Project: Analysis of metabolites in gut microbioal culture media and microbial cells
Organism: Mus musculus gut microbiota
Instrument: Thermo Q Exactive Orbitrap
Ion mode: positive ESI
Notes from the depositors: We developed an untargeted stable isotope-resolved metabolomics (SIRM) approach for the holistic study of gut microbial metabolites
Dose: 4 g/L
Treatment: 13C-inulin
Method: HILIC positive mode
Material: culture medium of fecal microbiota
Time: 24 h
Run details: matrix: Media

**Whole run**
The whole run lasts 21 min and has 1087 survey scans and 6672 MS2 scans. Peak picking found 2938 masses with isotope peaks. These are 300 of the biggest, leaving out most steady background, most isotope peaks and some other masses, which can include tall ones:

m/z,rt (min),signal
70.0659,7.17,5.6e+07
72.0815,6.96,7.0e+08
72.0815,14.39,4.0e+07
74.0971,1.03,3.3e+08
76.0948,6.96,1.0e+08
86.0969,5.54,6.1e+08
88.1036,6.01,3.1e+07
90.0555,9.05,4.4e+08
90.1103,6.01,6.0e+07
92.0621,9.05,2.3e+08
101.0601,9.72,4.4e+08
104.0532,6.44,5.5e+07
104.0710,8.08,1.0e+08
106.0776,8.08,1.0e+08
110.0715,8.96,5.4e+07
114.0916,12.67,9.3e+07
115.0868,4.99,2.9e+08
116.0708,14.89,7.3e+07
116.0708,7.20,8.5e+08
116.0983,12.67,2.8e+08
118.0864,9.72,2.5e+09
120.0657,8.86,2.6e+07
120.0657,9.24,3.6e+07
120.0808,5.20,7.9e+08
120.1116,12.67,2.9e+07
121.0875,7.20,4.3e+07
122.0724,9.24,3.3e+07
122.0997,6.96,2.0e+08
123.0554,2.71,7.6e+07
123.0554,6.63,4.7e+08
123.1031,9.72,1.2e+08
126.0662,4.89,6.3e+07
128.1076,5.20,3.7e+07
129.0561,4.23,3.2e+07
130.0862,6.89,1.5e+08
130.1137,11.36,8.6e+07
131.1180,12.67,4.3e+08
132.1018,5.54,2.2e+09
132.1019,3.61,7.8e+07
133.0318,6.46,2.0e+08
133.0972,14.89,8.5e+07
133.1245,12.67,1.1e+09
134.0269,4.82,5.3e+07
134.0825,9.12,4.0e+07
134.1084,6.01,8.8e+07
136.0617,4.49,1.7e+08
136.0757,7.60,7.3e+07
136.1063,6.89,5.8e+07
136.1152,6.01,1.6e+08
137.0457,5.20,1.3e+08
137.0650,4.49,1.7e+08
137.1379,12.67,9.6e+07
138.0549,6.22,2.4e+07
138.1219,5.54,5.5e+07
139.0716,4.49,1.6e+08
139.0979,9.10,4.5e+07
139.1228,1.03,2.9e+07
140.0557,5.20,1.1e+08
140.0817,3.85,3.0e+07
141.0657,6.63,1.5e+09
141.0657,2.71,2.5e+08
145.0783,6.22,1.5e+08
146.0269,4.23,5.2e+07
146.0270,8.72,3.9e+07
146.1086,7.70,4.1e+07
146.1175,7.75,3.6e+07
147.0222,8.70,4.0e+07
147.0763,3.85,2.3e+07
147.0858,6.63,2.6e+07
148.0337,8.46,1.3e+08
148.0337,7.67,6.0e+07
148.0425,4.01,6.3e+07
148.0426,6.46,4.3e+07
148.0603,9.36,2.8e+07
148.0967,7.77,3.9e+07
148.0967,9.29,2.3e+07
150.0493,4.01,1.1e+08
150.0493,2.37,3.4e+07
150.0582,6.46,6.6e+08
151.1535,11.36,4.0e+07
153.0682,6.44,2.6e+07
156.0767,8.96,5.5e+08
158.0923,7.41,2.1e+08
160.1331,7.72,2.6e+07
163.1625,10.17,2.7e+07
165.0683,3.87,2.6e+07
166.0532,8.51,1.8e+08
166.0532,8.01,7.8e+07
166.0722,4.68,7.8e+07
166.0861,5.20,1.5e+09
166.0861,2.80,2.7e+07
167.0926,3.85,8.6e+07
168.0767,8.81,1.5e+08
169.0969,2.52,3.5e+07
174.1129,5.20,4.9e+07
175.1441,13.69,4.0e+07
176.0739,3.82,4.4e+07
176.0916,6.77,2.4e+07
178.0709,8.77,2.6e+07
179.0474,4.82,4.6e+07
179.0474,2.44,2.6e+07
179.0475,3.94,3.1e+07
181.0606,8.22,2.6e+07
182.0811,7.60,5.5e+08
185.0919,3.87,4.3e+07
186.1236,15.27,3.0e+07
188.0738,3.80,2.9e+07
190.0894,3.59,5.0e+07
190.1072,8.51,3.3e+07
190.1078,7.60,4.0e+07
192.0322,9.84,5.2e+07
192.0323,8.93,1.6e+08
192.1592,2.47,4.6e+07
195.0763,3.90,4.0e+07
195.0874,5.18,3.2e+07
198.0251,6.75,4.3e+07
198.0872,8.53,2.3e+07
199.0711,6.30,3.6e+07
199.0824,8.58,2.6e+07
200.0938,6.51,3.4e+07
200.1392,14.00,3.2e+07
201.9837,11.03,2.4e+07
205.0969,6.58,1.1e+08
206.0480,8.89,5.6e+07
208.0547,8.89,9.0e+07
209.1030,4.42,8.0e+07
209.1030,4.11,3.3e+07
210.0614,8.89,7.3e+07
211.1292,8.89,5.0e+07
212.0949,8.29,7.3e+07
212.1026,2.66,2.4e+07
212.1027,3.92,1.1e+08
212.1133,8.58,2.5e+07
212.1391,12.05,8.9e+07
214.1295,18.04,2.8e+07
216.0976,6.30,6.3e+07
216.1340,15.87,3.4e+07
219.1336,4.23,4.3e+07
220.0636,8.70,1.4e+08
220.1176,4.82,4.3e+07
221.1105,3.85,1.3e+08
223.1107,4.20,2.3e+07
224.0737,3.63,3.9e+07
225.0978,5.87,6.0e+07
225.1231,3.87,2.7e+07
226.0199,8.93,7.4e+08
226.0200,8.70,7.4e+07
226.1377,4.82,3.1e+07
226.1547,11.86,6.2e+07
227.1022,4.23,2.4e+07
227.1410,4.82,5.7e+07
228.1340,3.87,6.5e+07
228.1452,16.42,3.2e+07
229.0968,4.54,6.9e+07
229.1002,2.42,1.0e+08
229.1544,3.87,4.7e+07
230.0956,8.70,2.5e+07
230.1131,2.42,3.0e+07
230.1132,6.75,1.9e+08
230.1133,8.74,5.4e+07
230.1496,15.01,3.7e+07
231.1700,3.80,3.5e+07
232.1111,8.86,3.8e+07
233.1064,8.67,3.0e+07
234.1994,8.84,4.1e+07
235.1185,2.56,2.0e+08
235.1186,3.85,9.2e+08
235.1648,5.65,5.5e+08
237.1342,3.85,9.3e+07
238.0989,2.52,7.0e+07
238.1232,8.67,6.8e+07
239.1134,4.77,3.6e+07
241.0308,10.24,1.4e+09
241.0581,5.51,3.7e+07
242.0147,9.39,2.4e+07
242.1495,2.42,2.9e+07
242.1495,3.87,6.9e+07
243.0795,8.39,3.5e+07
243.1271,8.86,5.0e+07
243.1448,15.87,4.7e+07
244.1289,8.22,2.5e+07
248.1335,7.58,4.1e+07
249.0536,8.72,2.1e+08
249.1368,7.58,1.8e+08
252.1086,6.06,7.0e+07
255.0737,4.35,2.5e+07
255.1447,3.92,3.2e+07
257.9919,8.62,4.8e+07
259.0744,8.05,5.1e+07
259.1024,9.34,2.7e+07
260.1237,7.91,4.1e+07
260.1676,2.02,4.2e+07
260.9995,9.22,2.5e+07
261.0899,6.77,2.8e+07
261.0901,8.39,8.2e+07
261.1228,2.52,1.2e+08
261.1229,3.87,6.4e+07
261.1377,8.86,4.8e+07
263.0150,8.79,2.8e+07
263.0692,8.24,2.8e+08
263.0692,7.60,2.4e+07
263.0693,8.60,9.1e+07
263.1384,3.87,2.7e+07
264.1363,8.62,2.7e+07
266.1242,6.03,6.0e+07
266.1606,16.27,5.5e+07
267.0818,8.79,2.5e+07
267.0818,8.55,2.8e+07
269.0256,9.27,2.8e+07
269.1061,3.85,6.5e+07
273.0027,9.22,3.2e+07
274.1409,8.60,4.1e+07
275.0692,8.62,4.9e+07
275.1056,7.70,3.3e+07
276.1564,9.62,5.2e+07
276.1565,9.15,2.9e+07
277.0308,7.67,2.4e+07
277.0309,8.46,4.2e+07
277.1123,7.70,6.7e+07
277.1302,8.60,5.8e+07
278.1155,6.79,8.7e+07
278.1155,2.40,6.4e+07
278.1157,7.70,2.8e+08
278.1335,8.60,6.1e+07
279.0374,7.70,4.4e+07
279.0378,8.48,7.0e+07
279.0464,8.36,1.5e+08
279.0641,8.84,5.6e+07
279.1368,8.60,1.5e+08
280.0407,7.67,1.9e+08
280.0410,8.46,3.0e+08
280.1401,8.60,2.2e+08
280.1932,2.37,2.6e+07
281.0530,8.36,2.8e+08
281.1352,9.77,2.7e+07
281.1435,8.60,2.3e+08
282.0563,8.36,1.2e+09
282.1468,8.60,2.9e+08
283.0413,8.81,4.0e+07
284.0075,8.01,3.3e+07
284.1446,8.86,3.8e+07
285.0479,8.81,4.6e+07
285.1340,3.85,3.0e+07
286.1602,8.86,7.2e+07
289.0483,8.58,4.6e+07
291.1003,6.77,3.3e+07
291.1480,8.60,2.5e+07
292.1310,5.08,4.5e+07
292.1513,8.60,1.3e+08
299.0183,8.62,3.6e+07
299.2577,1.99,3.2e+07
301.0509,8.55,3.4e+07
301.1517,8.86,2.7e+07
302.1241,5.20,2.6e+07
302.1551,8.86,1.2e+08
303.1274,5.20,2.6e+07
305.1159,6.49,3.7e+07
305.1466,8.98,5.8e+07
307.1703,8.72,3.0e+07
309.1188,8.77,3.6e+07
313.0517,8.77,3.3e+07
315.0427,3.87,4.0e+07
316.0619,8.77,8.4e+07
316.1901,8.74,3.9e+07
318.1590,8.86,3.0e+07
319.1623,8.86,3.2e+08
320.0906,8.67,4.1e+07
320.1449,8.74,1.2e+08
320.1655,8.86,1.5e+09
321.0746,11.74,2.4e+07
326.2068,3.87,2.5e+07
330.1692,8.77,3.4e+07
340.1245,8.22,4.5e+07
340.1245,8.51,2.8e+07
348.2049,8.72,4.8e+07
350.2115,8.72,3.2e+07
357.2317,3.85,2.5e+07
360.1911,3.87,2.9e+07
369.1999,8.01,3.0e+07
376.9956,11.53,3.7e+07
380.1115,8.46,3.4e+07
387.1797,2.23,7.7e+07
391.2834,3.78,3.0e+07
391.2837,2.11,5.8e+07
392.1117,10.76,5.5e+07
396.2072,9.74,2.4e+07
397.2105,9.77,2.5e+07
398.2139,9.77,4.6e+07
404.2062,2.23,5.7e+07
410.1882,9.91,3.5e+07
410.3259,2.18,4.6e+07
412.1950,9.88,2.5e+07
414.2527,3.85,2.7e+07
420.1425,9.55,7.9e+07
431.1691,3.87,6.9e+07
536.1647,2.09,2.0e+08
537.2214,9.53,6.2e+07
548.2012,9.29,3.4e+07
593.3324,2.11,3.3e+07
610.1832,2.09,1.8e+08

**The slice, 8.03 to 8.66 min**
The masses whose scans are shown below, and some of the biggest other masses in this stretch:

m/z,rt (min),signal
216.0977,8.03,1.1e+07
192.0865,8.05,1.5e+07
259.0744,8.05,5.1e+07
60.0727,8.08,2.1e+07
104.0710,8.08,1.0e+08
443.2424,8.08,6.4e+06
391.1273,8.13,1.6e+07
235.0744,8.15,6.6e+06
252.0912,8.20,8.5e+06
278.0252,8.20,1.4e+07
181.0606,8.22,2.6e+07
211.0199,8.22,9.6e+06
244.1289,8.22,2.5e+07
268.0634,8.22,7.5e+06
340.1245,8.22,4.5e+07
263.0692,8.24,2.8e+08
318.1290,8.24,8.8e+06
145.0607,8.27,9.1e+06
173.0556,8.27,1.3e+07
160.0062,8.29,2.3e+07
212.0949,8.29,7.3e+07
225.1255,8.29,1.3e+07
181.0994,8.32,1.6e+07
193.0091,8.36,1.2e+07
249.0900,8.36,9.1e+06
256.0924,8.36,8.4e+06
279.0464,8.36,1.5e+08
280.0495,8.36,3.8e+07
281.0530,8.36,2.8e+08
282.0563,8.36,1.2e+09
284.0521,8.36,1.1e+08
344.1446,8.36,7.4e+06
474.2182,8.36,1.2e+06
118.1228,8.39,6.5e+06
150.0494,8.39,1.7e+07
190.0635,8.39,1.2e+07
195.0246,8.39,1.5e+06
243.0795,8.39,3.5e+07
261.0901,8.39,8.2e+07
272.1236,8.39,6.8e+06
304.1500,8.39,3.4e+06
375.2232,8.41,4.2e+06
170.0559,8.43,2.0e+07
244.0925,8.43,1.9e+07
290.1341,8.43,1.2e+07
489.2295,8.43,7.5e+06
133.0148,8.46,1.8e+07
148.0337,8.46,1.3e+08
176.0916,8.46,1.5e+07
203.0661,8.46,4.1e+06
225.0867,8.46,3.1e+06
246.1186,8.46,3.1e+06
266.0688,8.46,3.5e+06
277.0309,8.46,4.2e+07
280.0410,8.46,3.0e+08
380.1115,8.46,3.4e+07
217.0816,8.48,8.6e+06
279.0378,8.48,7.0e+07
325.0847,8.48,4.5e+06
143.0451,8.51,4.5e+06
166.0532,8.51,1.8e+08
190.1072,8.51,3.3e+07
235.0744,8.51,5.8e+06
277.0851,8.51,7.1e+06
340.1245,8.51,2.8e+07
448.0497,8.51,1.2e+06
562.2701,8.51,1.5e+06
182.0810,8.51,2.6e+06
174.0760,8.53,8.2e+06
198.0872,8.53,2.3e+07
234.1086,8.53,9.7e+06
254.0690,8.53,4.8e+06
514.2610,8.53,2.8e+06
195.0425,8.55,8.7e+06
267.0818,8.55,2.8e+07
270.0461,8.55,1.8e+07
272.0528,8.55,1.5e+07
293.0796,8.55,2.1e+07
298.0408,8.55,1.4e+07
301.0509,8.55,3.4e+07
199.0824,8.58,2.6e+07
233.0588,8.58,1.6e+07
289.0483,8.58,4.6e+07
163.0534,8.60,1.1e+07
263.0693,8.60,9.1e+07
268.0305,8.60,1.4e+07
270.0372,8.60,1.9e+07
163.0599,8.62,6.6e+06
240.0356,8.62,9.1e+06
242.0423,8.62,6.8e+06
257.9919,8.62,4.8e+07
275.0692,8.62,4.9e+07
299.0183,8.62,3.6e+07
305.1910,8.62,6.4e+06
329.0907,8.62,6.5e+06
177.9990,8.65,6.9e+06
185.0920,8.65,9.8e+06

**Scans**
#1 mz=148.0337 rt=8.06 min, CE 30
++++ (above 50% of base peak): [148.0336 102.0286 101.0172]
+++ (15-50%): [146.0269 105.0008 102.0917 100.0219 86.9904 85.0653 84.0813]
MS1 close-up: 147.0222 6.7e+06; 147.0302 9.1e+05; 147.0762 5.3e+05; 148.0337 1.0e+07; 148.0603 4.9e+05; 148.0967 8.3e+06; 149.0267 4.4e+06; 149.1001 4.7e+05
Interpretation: Ion formula probably C5H8NO2S+. The selected precursor is its M+2 isotope peak. The spectrum may be mixed.

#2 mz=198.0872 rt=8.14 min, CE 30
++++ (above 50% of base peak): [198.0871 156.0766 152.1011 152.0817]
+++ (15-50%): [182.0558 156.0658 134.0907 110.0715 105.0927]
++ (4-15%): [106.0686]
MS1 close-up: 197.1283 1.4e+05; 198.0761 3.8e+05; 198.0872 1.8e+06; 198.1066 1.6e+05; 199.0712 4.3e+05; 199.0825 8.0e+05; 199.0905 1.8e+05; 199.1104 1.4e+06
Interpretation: [M+H]+ of C8H11N3O3; a weak lead is N-Acetylhistidine, CC(=O)NC(Cc1cnc[nH]1)C(=O)O or something close to it.
Assigned peaks:
  110.0715 = C5H8N3+ (C3H4O3 lost)
  152.0817 = C7H10N3O+ (CH2O2 lost)
  156.0658 = C7H10NO3+ (CH2N2 lost)
  156.0766 = C6H10N3O2+ (C2H2O lost)
  182.0558 = C7H8N3O3+ (CH4 lost)
  198.0871 = C8H12N3O3+ precursor
Candidates for C8H11N3O3 [M+H]+, with the chance of each:
  N-Acetylhistidine, CC(=O)NC(Cc1cnc[nH]1)C(=O)O: 0.26
  none of these: 0.74

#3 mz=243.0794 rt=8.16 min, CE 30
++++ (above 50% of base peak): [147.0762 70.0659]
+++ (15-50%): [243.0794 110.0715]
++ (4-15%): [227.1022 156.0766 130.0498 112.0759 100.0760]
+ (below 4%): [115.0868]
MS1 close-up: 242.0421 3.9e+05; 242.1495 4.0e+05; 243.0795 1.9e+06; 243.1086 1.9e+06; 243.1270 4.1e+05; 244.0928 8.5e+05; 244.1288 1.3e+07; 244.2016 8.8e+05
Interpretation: Ion formula probably C10H15N2O3S+. The spectrum may be mixed.
Assigned peaks:
  70.0659 = C4H8N+
  100.0760 = C5H10NO+
  112.0759 = C6H10NO+
  130.0498 = C5H8NO3+
  147.0762 = C5H11N2O3+ (C5H4S lost)
  243.0794 = C10H15N2O3S+ precursor

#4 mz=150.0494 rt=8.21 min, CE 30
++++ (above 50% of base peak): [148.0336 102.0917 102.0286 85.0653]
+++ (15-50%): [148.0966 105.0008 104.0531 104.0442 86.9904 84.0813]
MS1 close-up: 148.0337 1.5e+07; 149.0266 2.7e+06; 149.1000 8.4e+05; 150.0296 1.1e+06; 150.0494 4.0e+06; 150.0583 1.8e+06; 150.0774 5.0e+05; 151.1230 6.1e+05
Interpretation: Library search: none. No confident formula. Precursor loses CH2O2 to 104.0442. The spectrum may be mixed.

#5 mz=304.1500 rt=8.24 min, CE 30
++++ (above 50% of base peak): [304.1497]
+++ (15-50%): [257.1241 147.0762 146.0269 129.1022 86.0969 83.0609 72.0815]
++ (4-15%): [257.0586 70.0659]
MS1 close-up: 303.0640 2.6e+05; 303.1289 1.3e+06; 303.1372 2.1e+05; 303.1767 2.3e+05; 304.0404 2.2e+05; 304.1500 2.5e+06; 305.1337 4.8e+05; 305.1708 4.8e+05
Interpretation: Ion formula probably C12H22N3O6+. This spectrum alone may not be enough to confirm it.
Assigned peaks:
  70.0659 = C4H8N+
  72.0815 = C4H10N+
  83.0609 = C4H7N2+
  86.0969 = C5H12N+
  129.1022 = C6H13N2O+
  147.0762 = C5H11N2O3+
  304.1497 = C12H22N3O6+ precursor

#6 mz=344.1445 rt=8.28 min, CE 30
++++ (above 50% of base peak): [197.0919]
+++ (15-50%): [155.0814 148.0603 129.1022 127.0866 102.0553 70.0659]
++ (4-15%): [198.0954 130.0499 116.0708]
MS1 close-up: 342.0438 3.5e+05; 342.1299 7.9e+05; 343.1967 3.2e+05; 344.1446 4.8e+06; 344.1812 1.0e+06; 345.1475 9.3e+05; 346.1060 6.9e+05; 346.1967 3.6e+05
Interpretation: Ion C14H22N3O7+, likely [M+H]+ of C14H21N3O7; structure open.
Assigned peaks:
  70.0659 = C4H8N+
  102.0553 = C4H8NO2+
  116.0708 = C5H10NO2+
  127.0866 = C6H11N2O+
  129.1022 = C6H13N2O+
  130.0499 = C5H8NO3+
  148.0603 = C5H10NO4+
  155.0814 = C7H11N2O2+
  197.0919 = C9H13N2O3+

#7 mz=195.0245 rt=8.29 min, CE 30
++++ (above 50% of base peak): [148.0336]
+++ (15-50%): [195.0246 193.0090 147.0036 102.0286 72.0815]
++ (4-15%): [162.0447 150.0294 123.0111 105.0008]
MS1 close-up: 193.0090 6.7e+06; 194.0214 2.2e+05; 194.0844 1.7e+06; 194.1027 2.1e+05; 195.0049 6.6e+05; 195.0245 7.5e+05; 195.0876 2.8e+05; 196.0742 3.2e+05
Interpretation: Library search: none. No confident formula. The spectrum may be mixed.

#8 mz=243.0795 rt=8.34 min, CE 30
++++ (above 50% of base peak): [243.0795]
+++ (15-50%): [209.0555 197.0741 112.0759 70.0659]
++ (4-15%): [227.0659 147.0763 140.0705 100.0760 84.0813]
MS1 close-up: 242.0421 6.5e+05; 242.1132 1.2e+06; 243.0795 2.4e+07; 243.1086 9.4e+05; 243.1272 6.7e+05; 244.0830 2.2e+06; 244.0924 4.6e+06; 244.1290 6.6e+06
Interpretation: Ion formula probably C10H15N2O3S+.
Assigned peaks:
  70.0659 = C4H8N+
  84.0813 = C5H10N+
  100.0760 = C5H10NO+
  112.0759 = C6H10NO+
  140.0705 = C7H10NO2+
  147.0763 = C5H11N2O3+ (C5H4S lost)
  197.0741 = C9H13N2OS+ (CH2O2 lost)
  243.0795 = C10H15N2O3S+ precursor

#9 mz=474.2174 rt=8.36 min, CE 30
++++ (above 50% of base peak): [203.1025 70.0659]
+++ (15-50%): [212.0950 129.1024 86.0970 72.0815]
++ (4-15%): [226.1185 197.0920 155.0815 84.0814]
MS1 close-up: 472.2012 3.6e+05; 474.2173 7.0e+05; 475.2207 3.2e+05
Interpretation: Ion C19H32N5O9+, likely [M+H]+ of C19H31N5O9; structure open. Likely class: Polypeptides.
Assigned peaks:
  70.0659 = C4H8N+
  72.0815 = C4H10N+
  84.0814 = C5H10N+
  86.0970 = C5H12N+
  129.1024 = C6H13N2O+
  155.0815 = C7H11N2O2+
  197.0920 = C9H13N2O3+
  203.1025 = C8H15N2O4+
  212.0950 = C13H12N2O+•
  226.1185 = C10H16N3O3+
Candidates for C19H31N5O9 [M+H]+, with the chance of each:
  CC(C)C(N)C(=O)NC(CC(=O)O)C(=O)NCC(=O)N1CCCC1C(=O)NC(CO)C(=O)O (in silico): 0.18
  none of these: 0.82

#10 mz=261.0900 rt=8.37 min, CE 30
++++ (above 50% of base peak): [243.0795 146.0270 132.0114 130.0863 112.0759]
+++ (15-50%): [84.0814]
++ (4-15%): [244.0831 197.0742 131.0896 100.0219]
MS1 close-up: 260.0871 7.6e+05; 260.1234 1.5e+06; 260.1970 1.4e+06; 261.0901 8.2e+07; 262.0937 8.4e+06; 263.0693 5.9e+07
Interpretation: Ion C10H17N2O4S+, likely [M+H]+ of C10H16N2O4S; structure open.
Assigned peaks:
  84.0814 = C5H10N+
  100.0219 = C4H6NS+
  112.0759 = C6H10NO+
  130.0863 = C6H12NO2+
  132.0114 = C4H6NO2S+
  146.0270 = C5H8NO2S+
  197.0742 = C9H13N2OS+ (CH2O2 + H2O lost)
  243.0795 = C10H15N2O3S+ (H2O lost)

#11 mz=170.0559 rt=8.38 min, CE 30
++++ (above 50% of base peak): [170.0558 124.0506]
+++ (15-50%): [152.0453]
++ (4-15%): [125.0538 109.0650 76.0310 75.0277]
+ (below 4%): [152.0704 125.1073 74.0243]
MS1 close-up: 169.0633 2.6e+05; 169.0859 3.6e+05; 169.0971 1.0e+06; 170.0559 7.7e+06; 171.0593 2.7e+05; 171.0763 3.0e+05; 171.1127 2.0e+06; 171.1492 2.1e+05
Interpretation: Ion C6H8N3O3+, likely [M+H]+ of C6H7N3O3; structure open.
Assigned peaks:
  124.0506 = C5H6N3O+ (CH2O2 lost)
  152.0453 = C6H6N3O2+ (H2O lost)
  170.0558 = C6H8N3O3+ precursor

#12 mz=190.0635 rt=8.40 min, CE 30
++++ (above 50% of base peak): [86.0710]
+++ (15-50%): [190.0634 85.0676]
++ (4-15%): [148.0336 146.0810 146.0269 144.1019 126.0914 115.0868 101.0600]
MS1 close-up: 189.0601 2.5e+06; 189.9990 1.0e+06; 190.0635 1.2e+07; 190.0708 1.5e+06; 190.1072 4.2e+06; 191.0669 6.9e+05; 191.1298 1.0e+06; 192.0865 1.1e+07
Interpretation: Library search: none. No confident formula. Small ions: 115.0868 C5H11N2O+, 101.0600 C5H9O2+, 86.0710 C3H8N3+.

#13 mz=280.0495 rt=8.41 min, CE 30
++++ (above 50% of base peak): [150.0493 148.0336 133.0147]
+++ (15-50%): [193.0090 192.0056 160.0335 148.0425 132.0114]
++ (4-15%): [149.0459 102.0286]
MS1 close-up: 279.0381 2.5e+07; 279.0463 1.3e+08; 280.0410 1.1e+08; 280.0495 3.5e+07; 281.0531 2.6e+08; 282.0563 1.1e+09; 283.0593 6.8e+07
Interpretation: Ion formula probably C9H15N2O4S2+. The selected precursor is its M+1 isotope peak. The spectrum may be mixed.

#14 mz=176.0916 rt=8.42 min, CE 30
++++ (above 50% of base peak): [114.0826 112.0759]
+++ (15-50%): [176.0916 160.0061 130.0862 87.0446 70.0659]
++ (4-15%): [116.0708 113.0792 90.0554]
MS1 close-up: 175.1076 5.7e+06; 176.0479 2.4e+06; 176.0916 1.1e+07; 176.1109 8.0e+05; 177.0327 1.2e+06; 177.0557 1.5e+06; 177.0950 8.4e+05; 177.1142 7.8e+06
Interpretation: Ion C7H14NO4+, likely [M+H]+ of C7H13NO4; structure open.
Assigned peaks:
  70.0659 = C4H8N+
  87.0446 = C4H7O2+ (C3H7NO2 lost)
  90.0554 = C3H8NO2+ (C4H6O2 lost)
  112.0759 = C6H10NO+ (CH2O2 + H2O lost)
  116.0708 = C5H10NO2+ (C2H4O2 lost)
  130.0862 = C6H12NO2+ (CH2O2 lost)
  176.0916 = C7H14NO4+ precursor

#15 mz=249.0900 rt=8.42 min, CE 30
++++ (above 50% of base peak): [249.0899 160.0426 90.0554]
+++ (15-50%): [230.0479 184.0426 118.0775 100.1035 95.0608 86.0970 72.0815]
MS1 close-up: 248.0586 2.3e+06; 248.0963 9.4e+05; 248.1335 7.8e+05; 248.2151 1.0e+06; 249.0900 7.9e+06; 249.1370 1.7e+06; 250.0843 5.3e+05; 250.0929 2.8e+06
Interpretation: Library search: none. No confident formula. Small ions: 95.0608 C5H7N2+, 90.0554 C3H8NO2+, 86.0970 C5H12N+, 72.0815 C4H10N+. Possible markers: 86.0970 (leucine or isoleucine immonium).

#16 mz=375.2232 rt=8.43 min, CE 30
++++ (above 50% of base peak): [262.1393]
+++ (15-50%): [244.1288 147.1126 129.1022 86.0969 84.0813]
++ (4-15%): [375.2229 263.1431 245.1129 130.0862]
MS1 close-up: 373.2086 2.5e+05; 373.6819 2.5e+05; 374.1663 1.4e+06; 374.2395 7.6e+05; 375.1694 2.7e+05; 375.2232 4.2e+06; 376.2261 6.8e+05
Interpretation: [M+H]+ of C16H30N4O6; a weak lead is aspartylisoleucyllysine, CCC(C)C(NC(=O)C(N)CC(=O)O)C(=O)NC(CCCCN)C(=O)O or something close to it.
Assigned peaks:
  84.0813 = C5H10N+
  86.0969 = C5H12N+
  129.1022 = C6H13N2O+
  130.0862 = C6H12NO2+
  147.1126 = C6H15N2O2+
  244.1288 = C10H18N3O4+
  245.1129 = C10H17N2O5+
  262.1393 = C10H20N3O5+
  375.2229 = C16H31N4O6+ precursor

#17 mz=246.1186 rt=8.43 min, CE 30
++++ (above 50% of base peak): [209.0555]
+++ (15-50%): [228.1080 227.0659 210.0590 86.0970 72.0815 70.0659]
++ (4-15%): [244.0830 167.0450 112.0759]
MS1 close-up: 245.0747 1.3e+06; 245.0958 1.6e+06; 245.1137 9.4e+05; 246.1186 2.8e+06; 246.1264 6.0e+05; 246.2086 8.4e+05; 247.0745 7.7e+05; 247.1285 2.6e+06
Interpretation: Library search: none. No confident formula. Precursor loses H2O to 228.1080.

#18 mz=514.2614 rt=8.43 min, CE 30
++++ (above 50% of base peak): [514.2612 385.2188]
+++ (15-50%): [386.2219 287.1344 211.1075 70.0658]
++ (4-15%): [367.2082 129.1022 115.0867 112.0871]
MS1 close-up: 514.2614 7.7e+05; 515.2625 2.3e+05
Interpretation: Ion C21H36N7O8+, likely [M+H]+ of C21H35N7O8; structure open.
Assigned peaks:
  70.0658 = C4H8N+
  112.0871 = C5H10N3+
  115.0867 = C5H11N2O+
  129.1022 = C6H13N2O+
  211.1075 = C10H15N2O3+
  385.2188 = C16H29N6O5+
  514.2612 = C21H36N7O8+ precursor

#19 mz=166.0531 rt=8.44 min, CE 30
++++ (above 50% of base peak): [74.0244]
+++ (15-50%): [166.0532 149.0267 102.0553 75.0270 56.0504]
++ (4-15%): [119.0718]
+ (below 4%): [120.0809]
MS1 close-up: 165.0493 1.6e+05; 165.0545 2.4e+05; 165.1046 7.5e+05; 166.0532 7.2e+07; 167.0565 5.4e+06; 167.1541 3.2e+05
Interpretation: [M+H]+, C5H11NO3S, CS(=O)CCC(N)C(=O)O, Methionine sulfoxide [level 2].
Assigned peaks:
  56.0504 = C3H6N+
  74.0244 = C2H4NO2+ (C3H8OS lost)
  102.0553 = C4H8NO2+ from *CCC(N)C(=O)O
  149.0267 = C5H9O3S+ (NH3 lost)
  166.0532 = C5H12NO3S+ precursor

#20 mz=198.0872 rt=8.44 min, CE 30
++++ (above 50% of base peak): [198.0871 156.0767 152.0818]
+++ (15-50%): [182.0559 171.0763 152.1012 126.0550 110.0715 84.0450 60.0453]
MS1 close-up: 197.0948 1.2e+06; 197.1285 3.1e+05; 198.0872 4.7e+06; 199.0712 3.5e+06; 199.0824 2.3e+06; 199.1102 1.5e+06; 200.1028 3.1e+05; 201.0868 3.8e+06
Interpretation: Ion C8H12N3O3+, likely [M+H]+ of C8H11N3O3; structure open.
Assigned peaks:
  60.0453 = C2H6NO+
  84.0450 = C4H6NO+
  110.0715 = C5H8N3+ (C3H4O3 lost)
  126.0550 = C6H8NO2+ (C2H4N2O lost)
  152.0818 = C7H10N3O+ (CH2O2 lost)
  156.0767 = C6H10N3O2+ (C2H2O lost)
  171.0763 = C7H11N2O3+ (HCN lost)
  182.0559 = C7H8N3O3+ (CH4 lost)
  198.0871 = C8H12N3O3+ precursor
Candidates for C8H11N3O3 [M+H]+, with the chance of each:
  N-Acetylhistidine, CC(=O)NC(Cc1cnc[nH]1)C(=O)O: 0.25
  none of these: 0.75

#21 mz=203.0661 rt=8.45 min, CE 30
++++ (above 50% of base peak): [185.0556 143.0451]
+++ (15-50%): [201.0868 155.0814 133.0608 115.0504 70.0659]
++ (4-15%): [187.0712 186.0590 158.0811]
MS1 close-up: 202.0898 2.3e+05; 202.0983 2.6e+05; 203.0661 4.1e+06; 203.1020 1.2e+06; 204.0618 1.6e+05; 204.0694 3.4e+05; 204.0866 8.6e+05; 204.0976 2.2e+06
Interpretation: Ion C7H11N2O5+, likely [M+H]+ of C7H10N2O5; structure open.
Assigned peaks:
  70.0659 = C4H8N+
  115.0504 = C4H7N2O2+ (C3H4O3 lost)
  133.0608 = C4H9N2O3+ (C3H2O2 lost)
  143.0451 = C5H7N2O3+ (C2H4O2 lost)
  185.0556 = C7H9N2O4+ (H2O lost)

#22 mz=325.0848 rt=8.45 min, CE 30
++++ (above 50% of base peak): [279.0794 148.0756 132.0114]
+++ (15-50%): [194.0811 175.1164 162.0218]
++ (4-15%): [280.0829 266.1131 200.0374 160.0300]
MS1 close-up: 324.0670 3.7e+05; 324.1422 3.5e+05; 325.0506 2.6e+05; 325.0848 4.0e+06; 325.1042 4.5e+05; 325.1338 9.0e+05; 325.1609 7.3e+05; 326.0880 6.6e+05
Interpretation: Ion C14H17N2O5S+, likely [M+H]+ of C14H16N2O5S; structure open.
Assigned peaks:
  132.0114 = C4H6NO2S+
  148.0756 = C9H10NO+
  162.0218 = C5H8NO3S+
  194.0811 = C10H12NO3+
  200.0374 = C8H10NO3S+
  279.0794 = C13H15N2O3S+ (CH2O2 lost)
Candidates for C14H16N2O5S [M+H]+, with the chance of each:
  O=C(O)C1CSC(CNC(Cc2ccc(O)cc2)C(=O)O)=N1 (in silico): 0.15
  none of these: 0.85

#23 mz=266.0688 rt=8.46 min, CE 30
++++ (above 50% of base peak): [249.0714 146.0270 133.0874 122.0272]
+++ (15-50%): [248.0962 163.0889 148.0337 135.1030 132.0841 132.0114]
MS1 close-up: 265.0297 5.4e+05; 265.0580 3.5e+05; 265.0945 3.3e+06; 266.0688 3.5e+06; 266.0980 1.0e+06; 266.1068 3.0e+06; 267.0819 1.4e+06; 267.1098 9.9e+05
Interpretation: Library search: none. No confident formula. The spectrum may be mixed.

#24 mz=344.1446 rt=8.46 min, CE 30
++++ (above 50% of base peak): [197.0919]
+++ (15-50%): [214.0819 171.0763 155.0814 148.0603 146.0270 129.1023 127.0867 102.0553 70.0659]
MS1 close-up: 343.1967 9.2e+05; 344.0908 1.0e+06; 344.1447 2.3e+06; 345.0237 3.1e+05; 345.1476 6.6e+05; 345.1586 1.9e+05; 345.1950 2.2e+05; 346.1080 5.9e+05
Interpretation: Ion C14H22N3O7+, likely [M+H]+ of C14H21N3O7; structure open.
Assigned peaks:
  70.0659 = C4H8N+
  102.0553 = C4H8NO2+
  127.0867 = C6H11N2O+
  129.1023 = C6H13N2O+
  148.0603 = C5H10NO4+
  155.0814 = C7H11N2O2+
  171.0763 = C7H11N2O3+
  197.0919 = C9H13N2O3+
  214.0819 = C8H12N3O4+

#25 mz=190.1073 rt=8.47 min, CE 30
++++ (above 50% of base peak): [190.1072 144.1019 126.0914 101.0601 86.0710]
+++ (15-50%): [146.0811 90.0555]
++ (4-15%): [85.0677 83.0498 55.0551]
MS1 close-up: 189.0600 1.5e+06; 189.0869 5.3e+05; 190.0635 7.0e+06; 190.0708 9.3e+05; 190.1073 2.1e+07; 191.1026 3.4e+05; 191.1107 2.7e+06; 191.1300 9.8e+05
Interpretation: Composition C8H16NO4+; not identified further.
Assigned peaks:
  55.0551 = C4H7+
  83.0498 = C5H7O+
  90.0555 = C3H8NO2+
  101.0601 = C5H9O2+ (C3H7NO2 lost)
  126.0914 = C7H12NO+ (CH2O2 + H2O lost)
  144.1019 = C7H14NO2+ (CH2O2 lost)
  146.0811 = C6H12NO3+ (C2H4O lost)
  190.1072 = C8H16NO4+ precursor

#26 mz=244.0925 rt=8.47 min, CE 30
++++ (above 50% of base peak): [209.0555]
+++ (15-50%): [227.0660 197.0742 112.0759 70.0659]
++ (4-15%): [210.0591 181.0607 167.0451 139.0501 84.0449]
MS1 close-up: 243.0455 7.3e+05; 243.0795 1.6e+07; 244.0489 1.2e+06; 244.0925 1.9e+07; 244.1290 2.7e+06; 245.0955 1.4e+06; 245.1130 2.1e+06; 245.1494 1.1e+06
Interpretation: Composition C9H14N3O5+; not identified further.
Assigned peaks:
  70.0659 = C4H8N+
  84.0449 = C4H6NO+
  112.0759 = C6H10NO+
  139.0501 = C6H7N2O2+
  167.0451 = C7H7N2O3+ (C2H7NO2 lost)
  181.0607 = C8H9N2O3+ (CH5NO2 lost)
  209.0555 = C9H9N2O4+ (H2O + NH3 lost)
  227.0660 = C9H11N2O5+ (NH3 lost)

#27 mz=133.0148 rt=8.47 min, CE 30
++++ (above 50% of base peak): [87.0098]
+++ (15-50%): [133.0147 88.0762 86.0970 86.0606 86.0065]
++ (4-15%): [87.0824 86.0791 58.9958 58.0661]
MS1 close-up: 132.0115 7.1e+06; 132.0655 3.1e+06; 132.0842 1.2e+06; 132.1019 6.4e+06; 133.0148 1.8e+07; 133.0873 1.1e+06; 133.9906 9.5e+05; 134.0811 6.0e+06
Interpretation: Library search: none. No confident formula. Precursor loses CH2O2 to 87.0098.

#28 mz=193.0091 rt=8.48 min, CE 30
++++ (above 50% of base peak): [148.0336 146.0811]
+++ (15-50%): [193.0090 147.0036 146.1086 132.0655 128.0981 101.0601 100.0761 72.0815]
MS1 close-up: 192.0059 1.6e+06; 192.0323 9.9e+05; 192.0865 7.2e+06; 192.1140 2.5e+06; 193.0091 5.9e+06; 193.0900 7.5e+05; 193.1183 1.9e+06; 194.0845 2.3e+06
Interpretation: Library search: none. No confident formula. Precursor loses CH2O2 to 147.0036.

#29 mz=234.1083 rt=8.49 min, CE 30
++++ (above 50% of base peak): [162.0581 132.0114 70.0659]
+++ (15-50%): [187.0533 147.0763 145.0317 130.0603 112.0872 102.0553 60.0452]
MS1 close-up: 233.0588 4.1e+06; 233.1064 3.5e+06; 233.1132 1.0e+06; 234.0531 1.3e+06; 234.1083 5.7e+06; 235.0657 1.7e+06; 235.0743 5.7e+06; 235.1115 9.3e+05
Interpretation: Ion C8H16N3O5+, likely [M+H]+ of C8H15N3O5; structure open.

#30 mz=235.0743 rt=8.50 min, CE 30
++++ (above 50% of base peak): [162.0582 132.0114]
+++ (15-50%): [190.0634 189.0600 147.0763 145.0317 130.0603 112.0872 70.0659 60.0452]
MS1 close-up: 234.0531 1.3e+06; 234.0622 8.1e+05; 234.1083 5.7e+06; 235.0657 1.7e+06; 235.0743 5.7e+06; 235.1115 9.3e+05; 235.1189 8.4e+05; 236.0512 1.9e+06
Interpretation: Ion formula probably C8H15N2O4S+. Another ion of the same compound would help confirm this.
Assigned peaks:
  60.0452 = C2H6NO+
  70.0659 = C4H8N+
  132.0114 = C4H6NO2S+
  145.0317 = C6H9O2S+ (C2H6N2O2 lost)
  147.0763 = C5H11N2O3+ (C3H4OS lost)
  162.0582 = C6H12NO2S+ (C2H3NO2 lost)

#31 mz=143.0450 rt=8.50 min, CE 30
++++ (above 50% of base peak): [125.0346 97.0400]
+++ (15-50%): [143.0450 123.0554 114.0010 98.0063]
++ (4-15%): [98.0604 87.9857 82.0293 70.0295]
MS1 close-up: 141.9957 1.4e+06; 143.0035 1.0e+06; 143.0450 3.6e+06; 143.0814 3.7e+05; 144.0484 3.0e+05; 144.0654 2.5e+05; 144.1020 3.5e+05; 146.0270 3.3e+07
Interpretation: Elutes with scan 21, whose fragments include this mass, so it may be a piece formed before the scan. Without that clue: Ion C5H7N2O3+, likely [M+H]+ of C5H6N2O3; structure open.
Assigned peaks:
  70.0295 = C3H4NO+ (C2H3NO2 lost)
  82.0293 = C4H4NO+ (CH3NO2 lost)
  97.0400 = C4H5N2O+ (CH2O2 lost)
  125.0346 = C5H5N2O2+ (H2O lost)
  143.0450 = C5H7N2O3+ precursor

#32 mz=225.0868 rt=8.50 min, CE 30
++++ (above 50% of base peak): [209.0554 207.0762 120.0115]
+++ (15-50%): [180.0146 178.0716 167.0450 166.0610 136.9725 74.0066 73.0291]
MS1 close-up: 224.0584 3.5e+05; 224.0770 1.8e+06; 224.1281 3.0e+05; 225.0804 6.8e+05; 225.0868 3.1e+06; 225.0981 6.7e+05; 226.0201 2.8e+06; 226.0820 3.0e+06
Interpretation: Ion formula probably C10H13N2O4+.

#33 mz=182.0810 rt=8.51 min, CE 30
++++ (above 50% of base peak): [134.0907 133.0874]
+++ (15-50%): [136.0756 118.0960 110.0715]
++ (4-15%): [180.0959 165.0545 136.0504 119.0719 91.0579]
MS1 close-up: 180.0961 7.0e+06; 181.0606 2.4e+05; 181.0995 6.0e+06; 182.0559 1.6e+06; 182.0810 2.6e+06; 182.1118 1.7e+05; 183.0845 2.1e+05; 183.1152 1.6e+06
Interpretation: Composition C9H12NO3+; not identified further.

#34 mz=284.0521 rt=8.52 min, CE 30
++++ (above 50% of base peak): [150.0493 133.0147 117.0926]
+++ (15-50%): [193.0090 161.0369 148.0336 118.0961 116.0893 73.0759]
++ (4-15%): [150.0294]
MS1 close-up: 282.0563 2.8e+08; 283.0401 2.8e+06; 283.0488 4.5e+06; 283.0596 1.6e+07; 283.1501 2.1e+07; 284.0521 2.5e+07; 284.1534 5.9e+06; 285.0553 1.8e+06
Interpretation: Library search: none. No confident formula. Small ions: 150.0294 C6H4N3O2+, 73.0759 C3H9N2+.

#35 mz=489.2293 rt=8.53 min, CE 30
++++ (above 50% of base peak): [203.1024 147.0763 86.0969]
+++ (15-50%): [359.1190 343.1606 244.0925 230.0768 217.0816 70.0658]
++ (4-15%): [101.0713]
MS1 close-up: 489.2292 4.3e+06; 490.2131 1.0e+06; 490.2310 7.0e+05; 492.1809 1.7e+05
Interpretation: Ion C19H33N6O9+, likely [M+H]+ of C19H32N6O9; structure open.
Assigned peaks:
  70.0658 = C4H8N+
  86.0969 = C5H12N+
  101.0713 = C4H9N2O+
  147.0763 = C5H11N2O3+
  203.1024 = C8H15N2O4+
  217.0816 = C8H13N2O5+
  230.0768 = C8H12N3O5+
  244.0925 = C9H14N3O5+
  343.1606 = C14H23N4O6+
  359.1190 = C13H19N4O8+

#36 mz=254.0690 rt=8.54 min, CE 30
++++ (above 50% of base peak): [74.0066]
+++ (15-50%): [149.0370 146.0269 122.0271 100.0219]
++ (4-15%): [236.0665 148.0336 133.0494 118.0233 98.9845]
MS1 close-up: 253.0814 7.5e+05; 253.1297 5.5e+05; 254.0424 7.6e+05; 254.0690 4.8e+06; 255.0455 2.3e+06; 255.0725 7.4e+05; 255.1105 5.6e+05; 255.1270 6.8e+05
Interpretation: Ion C8H16NO6S+, likely [M+H]+ of C8H15NO6S; structure open.
Assigned peaks:
  74.0066 = C2H4NS+
  100.0219 = C4H6NS+
  122.0271 = C3H8NO2S+
  133.0494 = C5H9O4+
  146.0269 = C5H8NO2S+

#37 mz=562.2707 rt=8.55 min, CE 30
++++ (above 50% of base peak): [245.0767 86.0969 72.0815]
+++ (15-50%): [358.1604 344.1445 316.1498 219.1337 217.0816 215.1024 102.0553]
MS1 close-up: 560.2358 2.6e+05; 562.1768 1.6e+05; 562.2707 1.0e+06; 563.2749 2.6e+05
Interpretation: Ion C23H40N5O11+, likely [M+H]+ of C23H39N5O11; structure open.
Assigned peaks:
  72.0815 = C4H10N+
  86.0969 = C5H12N+
  102.0553 = C4H8NO2+
  215.1024 = C9H15N2O4+
  217.0816 = C8H13N2O5+
  219.1337 = C9H19N2O4+
  245.0767 = C9H13N2O6+
  316.1498 = C13H22N3O6+
  344.1445 = C14H22N3O7+
  358.1604 = C15H24N3O7+

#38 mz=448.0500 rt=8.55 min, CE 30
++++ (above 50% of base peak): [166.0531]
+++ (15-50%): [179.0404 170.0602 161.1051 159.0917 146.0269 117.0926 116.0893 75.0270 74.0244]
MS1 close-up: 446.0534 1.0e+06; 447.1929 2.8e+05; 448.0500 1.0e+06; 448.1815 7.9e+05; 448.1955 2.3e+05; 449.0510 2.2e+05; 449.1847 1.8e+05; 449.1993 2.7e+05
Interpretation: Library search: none. No confident formula. Small ions: 159.0917 C10H11N2+, 74.0244 C2H4NO2+. Possible markers: 159.0917 (tryptophan immonium). The spectrum may be mixed.

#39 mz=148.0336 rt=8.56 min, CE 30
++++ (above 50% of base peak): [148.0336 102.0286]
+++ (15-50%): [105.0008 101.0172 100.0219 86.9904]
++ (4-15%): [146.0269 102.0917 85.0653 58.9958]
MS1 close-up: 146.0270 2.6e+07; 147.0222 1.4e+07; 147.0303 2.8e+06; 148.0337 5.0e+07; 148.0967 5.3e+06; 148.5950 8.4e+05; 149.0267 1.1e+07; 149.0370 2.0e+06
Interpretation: Composition C5H8NO2S+; not identified further. The selected precursor is its M+2 isotope peak.

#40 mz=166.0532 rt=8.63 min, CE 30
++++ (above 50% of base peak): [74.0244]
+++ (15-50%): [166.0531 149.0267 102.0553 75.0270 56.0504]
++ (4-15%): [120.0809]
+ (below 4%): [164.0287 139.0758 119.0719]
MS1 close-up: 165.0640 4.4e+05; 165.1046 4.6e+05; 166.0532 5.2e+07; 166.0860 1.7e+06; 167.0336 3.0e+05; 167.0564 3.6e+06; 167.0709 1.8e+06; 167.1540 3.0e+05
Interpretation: Putatively Methionine sulfoxide (C5H11NO3S, [M+H]+): CS(=O)CCC(N)C(=O)O.
Assigned peaks:
  56.0504 = C3H6N+
  74.0244 = C2H4NO2+ (C3H8OS lost)
  102.0553 = C4H8NO2+ from *CCC(N)C(=O)O
  149.0267 = C5H9O3S+ (NH3 lost)
  166.0531 = C5H12NO3S+ precursor

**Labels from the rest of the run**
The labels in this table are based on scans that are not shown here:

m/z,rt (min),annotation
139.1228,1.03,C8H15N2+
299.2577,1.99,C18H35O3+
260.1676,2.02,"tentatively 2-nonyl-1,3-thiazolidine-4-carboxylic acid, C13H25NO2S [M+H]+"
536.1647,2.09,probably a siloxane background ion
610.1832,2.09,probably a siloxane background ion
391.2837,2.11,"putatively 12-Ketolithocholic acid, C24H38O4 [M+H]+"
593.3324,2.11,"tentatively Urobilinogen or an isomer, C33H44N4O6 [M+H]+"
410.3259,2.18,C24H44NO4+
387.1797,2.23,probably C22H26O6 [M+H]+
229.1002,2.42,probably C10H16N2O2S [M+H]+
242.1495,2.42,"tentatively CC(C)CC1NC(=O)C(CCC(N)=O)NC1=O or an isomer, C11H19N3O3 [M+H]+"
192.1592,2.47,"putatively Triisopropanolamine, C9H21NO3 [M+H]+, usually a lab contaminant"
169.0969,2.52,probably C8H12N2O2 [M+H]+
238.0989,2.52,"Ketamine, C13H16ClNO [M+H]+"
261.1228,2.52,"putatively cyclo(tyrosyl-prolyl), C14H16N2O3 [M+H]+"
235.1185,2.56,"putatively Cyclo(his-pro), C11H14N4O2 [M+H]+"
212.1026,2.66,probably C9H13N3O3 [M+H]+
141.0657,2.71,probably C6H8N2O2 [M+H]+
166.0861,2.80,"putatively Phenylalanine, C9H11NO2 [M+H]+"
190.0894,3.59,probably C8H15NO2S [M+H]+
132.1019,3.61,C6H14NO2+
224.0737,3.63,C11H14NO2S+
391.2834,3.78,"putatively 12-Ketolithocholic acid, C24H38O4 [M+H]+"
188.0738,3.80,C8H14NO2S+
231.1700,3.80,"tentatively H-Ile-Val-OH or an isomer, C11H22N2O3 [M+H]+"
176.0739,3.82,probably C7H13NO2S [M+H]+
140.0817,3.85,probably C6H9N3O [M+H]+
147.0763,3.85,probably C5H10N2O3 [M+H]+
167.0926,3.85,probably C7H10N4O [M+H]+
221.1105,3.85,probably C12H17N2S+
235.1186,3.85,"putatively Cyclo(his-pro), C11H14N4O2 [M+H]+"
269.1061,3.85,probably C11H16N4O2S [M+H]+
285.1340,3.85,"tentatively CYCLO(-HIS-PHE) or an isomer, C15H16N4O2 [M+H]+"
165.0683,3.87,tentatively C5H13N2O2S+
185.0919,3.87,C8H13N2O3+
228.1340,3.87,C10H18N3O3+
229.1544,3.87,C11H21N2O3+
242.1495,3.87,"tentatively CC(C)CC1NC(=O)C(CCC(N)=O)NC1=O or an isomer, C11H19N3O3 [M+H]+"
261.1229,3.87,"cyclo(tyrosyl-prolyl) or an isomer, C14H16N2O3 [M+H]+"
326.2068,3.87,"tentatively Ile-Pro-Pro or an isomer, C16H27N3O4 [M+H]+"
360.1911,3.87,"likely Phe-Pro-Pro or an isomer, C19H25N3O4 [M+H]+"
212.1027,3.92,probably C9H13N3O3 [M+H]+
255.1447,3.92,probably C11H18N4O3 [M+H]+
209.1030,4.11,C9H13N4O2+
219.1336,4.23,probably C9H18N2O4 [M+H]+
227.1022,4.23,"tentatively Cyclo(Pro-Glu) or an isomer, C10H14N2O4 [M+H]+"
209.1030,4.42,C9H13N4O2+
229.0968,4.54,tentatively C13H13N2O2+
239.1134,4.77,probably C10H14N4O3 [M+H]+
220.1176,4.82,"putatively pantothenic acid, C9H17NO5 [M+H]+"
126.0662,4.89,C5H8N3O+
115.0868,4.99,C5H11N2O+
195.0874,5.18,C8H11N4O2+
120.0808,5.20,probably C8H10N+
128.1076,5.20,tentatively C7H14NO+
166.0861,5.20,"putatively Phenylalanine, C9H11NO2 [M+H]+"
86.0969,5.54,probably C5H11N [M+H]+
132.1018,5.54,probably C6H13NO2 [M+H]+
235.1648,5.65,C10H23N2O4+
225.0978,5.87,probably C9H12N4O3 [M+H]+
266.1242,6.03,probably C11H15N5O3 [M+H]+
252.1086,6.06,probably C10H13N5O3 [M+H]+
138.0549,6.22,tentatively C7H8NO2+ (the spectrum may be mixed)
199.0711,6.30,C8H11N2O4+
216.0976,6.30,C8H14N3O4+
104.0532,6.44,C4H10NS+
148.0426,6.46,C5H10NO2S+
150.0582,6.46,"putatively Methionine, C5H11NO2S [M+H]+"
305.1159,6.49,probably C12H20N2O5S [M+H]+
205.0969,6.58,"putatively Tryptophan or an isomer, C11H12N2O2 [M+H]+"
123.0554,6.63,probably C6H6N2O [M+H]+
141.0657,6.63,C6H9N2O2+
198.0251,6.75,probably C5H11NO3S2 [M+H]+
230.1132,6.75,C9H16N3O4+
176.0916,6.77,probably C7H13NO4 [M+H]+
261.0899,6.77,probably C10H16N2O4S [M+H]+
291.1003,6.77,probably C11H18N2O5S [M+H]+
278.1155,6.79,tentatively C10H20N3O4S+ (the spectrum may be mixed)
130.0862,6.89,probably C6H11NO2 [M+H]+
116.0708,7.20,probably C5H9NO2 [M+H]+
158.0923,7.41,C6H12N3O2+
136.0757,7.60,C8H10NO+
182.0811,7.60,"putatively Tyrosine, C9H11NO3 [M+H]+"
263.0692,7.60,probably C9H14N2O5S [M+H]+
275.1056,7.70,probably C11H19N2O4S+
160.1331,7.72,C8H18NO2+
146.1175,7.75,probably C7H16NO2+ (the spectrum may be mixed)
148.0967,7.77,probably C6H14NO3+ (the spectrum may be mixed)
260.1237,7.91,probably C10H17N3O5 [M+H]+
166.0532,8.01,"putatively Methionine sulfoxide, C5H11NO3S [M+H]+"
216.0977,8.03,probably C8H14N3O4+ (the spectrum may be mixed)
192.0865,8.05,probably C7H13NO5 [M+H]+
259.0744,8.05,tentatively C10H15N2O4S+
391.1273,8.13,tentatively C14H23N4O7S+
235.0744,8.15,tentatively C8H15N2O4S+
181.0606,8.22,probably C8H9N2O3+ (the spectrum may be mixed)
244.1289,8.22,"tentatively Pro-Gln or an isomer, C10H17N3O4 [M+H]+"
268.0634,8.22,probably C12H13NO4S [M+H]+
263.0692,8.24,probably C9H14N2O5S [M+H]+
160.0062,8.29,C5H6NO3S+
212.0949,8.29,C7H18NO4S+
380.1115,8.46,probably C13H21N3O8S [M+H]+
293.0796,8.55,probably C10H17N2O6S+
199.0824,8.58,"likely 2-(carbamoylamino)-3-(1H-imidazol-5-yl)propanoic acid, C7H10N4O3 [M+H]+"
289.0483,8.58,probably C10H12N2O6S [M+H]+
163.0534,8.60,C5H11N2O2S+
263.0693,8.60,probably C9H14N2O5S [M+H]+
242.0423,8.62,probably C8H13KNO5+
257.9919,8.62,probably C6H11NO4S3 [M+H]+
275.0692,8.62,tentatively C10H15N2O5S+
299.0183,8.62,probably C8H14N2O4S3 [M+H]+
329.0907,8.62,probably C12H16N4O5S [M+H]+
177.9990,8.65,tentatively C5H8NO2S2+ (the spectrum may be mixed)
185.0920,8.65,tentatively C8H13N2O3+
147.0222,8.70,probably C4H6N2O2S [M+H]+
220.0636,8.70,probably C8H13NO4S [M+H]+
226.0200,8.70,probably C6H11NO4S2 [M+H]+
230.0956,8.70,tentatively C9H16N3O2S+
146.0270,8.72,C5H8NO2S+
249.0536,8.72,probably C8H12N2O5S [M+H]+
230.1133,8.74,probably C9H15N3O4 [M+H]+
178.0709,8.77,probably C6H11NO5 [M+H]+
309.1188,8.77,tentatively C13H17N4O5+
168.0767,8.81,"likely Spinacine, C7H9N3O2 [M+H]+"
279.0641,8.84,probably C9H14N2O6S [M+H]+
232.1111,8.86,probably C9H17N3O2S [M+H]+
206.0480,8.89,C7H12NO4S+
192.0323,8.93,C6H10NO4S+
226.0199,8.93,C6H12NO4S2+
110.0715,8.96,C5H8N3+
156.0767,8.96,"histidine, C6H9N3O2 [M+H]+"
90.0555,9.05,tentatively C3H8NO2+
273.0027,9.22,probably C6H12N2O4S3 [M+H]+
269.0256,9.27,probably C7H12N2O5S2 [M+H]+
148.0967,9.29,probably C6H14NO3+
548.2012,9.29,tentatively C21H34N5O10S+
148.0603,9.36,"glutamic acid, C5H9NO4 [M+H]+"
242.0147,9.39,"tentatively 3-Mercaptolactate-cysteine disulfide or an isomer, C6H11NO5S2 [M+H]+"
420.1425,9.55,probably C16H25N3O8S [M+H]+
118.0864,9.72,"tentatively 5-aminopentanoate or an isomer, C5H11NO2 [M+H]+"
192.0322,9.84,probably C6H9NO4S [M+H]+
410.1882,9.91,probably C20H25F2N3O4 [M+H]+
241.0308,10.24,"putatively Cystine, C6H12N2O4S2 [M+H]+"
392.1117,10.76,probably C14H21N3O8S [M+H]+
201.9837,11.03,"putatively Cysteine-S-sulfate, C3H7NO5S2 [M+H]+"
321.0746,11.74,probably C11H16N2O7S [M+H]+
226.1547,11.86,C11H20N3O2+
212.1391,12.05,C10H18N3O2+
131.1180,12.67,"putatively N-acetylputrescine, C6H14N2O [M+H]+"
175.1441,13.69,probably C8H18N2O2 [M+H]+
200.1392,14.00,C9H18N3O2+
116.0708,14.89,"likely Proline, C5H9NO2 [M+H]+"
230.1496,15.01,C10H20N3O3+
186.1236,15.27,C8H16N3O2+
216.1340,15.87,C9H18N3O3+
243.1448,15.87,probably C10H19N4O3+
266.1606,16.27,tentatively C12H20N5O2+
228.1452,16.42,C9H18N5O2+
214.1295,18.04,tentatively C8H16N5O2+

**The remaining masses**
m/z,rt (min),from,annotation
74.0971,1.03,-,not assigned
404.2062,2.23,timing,probably [M+NH4]+ of the molecule that gives 387.1797 (C22H26O6)
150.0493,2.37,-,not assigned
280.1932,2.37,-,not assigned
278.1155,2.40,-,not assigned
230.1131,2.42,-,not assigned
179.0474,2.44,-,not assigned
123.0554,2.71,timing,probably [M+H-H2O]+ of the molecule that gives 141.0657 (C6H8N2O2)
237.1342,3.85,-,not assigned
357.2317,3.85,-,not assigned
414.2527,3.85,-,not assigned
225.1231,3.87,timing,probably [M+H-NH3]+ of the molecule that gives 242.1495 (tentatively CC(C)CC1NC(=O)C(CCC(N)=O)NC1=O or an isomer)
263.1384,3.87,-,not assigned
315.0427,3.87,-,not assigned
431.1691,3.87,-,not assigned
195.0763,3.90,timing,probably [M+H-NH3]+ of the molecule that gives 212.1027 (C9H13N3O3)
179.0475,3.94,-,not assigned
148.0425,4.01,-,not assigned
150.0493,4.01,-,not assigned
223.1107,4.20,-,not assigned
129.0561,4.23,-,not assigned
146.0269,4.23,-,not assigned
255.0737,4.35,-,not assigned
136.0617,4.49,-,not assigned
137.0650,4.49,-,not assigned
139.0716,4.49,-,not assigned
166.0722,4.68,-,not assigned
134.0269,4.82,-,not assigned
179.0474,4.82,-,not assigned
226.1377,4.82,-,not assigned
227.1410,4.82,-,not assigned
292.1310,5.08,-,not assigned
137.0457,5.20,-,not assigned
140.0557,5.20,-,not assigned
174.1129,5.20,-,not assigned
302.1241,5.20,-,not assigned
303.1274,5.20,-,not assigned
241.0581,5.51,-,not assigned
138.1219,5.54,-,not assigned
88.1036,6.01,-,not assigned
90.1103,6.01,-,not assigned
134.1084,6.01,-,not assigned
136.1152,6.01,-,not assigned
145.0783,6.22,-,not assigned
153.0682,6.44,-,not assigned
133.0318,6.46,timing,probably [M+H-NH3]+ of the molecule that gives 150.0582 (putatively Methionine)
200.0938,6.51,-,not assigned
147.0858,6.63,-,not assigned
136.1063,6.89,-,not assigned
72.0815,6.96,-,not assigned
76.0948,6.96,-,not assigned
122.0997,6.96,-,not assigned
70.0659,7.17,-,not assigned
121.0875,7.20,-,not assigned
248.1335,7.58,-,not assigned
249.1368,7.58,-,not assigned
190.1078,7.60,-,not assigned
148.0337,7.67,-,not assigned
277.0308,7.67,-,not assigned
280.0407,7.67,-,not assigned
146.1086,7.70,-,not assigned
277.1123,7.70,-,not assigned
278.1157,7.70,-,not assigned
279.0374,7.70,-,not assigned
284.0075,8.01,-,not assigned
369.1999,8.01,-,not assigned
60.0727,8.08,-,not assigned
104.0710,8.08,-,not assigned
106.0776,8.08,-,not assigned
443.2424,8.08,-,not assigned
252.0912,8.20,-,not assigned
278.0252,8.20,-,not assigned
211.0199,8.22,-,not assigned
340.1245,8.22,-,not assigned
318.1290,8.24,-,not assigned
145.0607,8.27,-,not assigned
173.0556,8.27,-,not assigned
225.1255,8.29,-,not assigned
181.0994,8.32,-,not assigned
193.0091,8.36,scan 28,not assigned
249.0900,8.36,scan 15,not assigned
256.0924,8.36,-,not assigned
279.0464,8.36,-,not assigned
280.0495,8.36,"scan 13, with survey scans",probably an isotope peak of 279.0464
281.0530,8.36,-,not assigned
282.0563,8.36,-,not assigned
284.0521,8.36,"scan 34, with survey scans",probably an isotope peak of 282.0563
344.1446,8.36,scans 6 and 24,probably C14H21N3O7 [M+H]+
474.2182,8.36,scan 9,probably C19H31N5O9 [M+H]+
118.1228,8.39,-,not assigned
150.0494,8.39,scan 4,not assigned
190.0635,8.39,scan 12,not assigned
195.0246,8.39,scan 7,not assigned
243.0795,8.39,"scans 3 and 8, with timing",probably [M+H-H2O]+ of the molecule that gives 261.0901 (C10H16N2O4S)
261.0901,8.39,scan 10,probably C10H16N2O4S [M+H]+
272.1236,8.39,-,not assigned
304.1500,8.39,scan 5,tentatively C12H22N3O6+
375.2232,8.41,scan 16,"tentatively aspartylisoleucyllysine or an isomer, C16H30N4O6 [M+H]+"
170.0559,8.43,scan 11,probably C6H7N3O3 [M+H]+
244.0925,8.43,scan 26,C9H14N3O5+
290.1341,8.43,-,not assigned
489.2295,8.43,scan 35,probably C19H32N6O9 [M+H]+
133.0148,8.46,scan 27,not assigned
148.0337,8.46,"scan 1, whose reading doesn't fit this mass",not assigned
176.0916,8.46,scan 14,probably C7H13NO4 [M+H]+
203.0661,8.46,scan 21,probably C7H10N2O5 [M+H]+
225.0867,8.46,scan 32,tentatively C10H13N2O4+
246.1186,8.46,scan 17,not assigned
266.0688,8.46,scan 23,not assigned
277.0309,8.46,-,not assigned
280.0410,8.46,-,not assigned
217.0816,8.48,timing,probably [M+H-NH3]+ of the molecule that gives 234.1086 (C8H15N3O5)
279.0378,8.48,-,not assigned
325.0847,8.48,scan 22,probably C14H16N2O5S [M+H]+
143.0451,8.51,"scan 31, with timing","C5H7N2O3+, probably an in-source fragment of the molecule that gives 203.0661 (C7H10N2O5)"
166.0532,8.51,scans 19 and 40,"putatively Methionine sulfoxide, C5H11NO3S [M+H]+"
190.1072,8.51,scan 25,C8H16NO4+
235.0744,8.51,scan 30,tentatively C8H15N2O4S+
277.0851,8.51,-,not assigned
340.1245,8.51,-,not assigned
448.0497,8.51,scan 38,not assigned
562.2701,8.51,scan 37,probably C23H39N5O11 [M+H]+
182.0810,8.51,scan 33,probably C9H12NO3+
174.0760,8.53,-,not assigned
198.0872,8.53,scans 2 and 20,"tentatively N-Acetylhistidine or an isomer, C8H11N3O3 [M+H]+"
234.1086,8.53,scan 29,probably C8H15N3O5 [M+H]+
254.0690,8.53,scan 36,probably C8H15NO6S [M+H]+
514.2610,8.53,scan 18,probably C21H35N7O8 [M+H]+
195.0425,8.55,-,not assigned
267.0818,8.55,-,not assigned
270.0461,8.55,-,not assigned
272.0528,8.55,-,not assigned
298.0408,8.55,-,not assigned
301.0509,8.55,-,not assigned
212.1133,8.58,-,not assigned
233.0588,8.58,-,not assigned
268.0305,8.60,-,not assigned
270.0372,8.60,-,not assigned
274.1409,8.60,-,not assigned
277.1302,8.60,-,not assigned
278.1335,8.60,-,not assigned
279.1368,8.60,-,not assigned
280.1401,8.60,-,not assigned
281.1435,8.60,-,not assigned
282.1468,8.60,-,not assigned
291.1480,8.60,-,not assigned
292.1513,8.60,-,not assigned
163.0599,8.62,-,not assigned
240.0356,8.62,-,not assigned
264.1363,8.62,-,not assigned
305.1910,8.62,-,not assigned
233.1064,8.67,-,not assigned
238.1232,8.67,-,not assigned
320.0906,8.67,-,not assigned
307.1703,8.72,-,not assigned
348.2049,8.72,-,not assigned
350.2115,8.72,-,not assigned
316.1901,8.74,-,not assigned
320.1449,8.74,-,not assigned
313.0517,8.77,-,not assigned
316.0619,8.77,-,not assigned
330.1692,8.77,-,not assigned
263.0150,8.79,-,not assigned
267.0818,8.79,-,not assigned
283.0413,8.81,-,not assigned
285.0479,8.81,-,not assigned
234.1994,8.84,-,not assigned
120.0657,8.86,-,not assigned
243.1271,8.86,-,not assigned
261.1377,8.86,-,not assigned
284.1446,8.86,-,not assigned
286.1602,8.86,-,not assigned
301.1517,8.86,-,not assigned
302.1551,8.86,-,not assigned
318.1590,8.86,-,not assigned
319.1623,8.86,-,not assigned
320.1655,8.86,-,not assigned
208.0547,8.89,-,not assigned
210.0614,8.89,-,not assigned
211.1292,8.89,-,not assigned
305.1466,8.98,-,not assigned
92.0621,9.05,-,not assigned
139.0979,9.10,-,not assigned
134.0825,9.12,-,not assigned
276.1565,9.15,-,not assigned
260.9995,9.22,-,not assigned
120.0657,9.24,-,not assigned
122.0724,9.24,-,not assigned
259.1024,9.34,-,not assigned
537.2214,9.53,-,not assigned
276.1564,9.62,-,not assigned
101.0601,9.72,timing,probably [M+H-NH3]+ of the molecule that gives 118.0864 (tentatively 5-aminopentanoate or an isomer)
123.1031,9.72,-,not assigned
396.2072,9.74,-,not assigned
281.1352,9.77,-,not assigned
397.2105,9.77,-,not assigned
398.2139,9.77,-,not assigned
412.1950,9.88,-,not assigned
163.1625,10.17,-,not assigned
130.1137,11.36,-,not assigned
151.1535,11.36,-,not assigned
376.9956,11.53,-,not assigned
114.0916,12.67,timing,probably [M+H-NH3]+ of the molecule that gives 131.1180 (putatively N-acetylputrescine)
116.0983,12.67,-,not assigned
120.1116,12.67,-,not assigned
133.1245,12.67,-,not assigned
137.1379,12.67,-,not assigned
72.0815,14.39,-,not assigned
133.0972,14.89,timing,probably [M+NH4]+ of the molecule that gives 116.0708 (likely Proline)

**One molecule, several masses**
- At 2.23 min, 2 masses probably come from one molecule, C22H26O6: 387.1797 [M+H]+ and 404.2062 [M+NH4]+.
- At 2.71 min, 2 masses probably come from one molecule, C6H8N2O2: 141.0657 [M+H]+ and 123.0554 [M+H-H2O]+.
- At 3.87 min, 2 masses probably come from one molecule, tentatively CC(C)CC1NC(=O)C(CCC(N)=O)NC1=O or an isomer (C11H19N3O3): 242.1495 [M+H]+ and 225.1231 [M+H-NH3]+.
- At 3.92 min, 2 masses probably come from one molecule, C9H13N3O3: 212.1027 [M+H]+ and 195.0763 [M+H-NH3]+.
- At 6.46 min, 2 masses probably come from one molecule, putatively Methionine (C5H11NO2S): 150.0582 [M+H]+ and 133.0318 [M+H-NH3]+.
- At 8.39 min, 2 masses probably come from one molecule, C10H16N2O4S: 261.0901 [M+H]+ and 243.0795 [M+H-H2O]+.
- At 8.46 min, 2 masses probably come from one molecule, C7H10N2O5: 203.0661 [M+H]+ and 143.0451 fragment.
- At 8.53 min, 2 masses probably come from one molecule, C8H15N3O5: 234.1086 [M+H]+ and 217.0816 [M+H-NH3]+.
- At 9.72 min, 2 masses probably come from one molecule, tentatively 5-aminopentanoate or an isomer (C5H11NO2): 118.0864 [M+H]+ and 101.0601 [M+H-NH3]+.
- At 12.67 min, 2 masses probably come from one molecule, putatively N-acetylputrescine (C6H14N2O): 131.1180 [M+H]+ and 114.0916 [M+H-NH3]+.
- At 14.89 min, 2 masses probably come from one molecule, likely Proline (C5H9NO2): 116.0708 [M+H]+ and 133.0972 [M+NH4]+.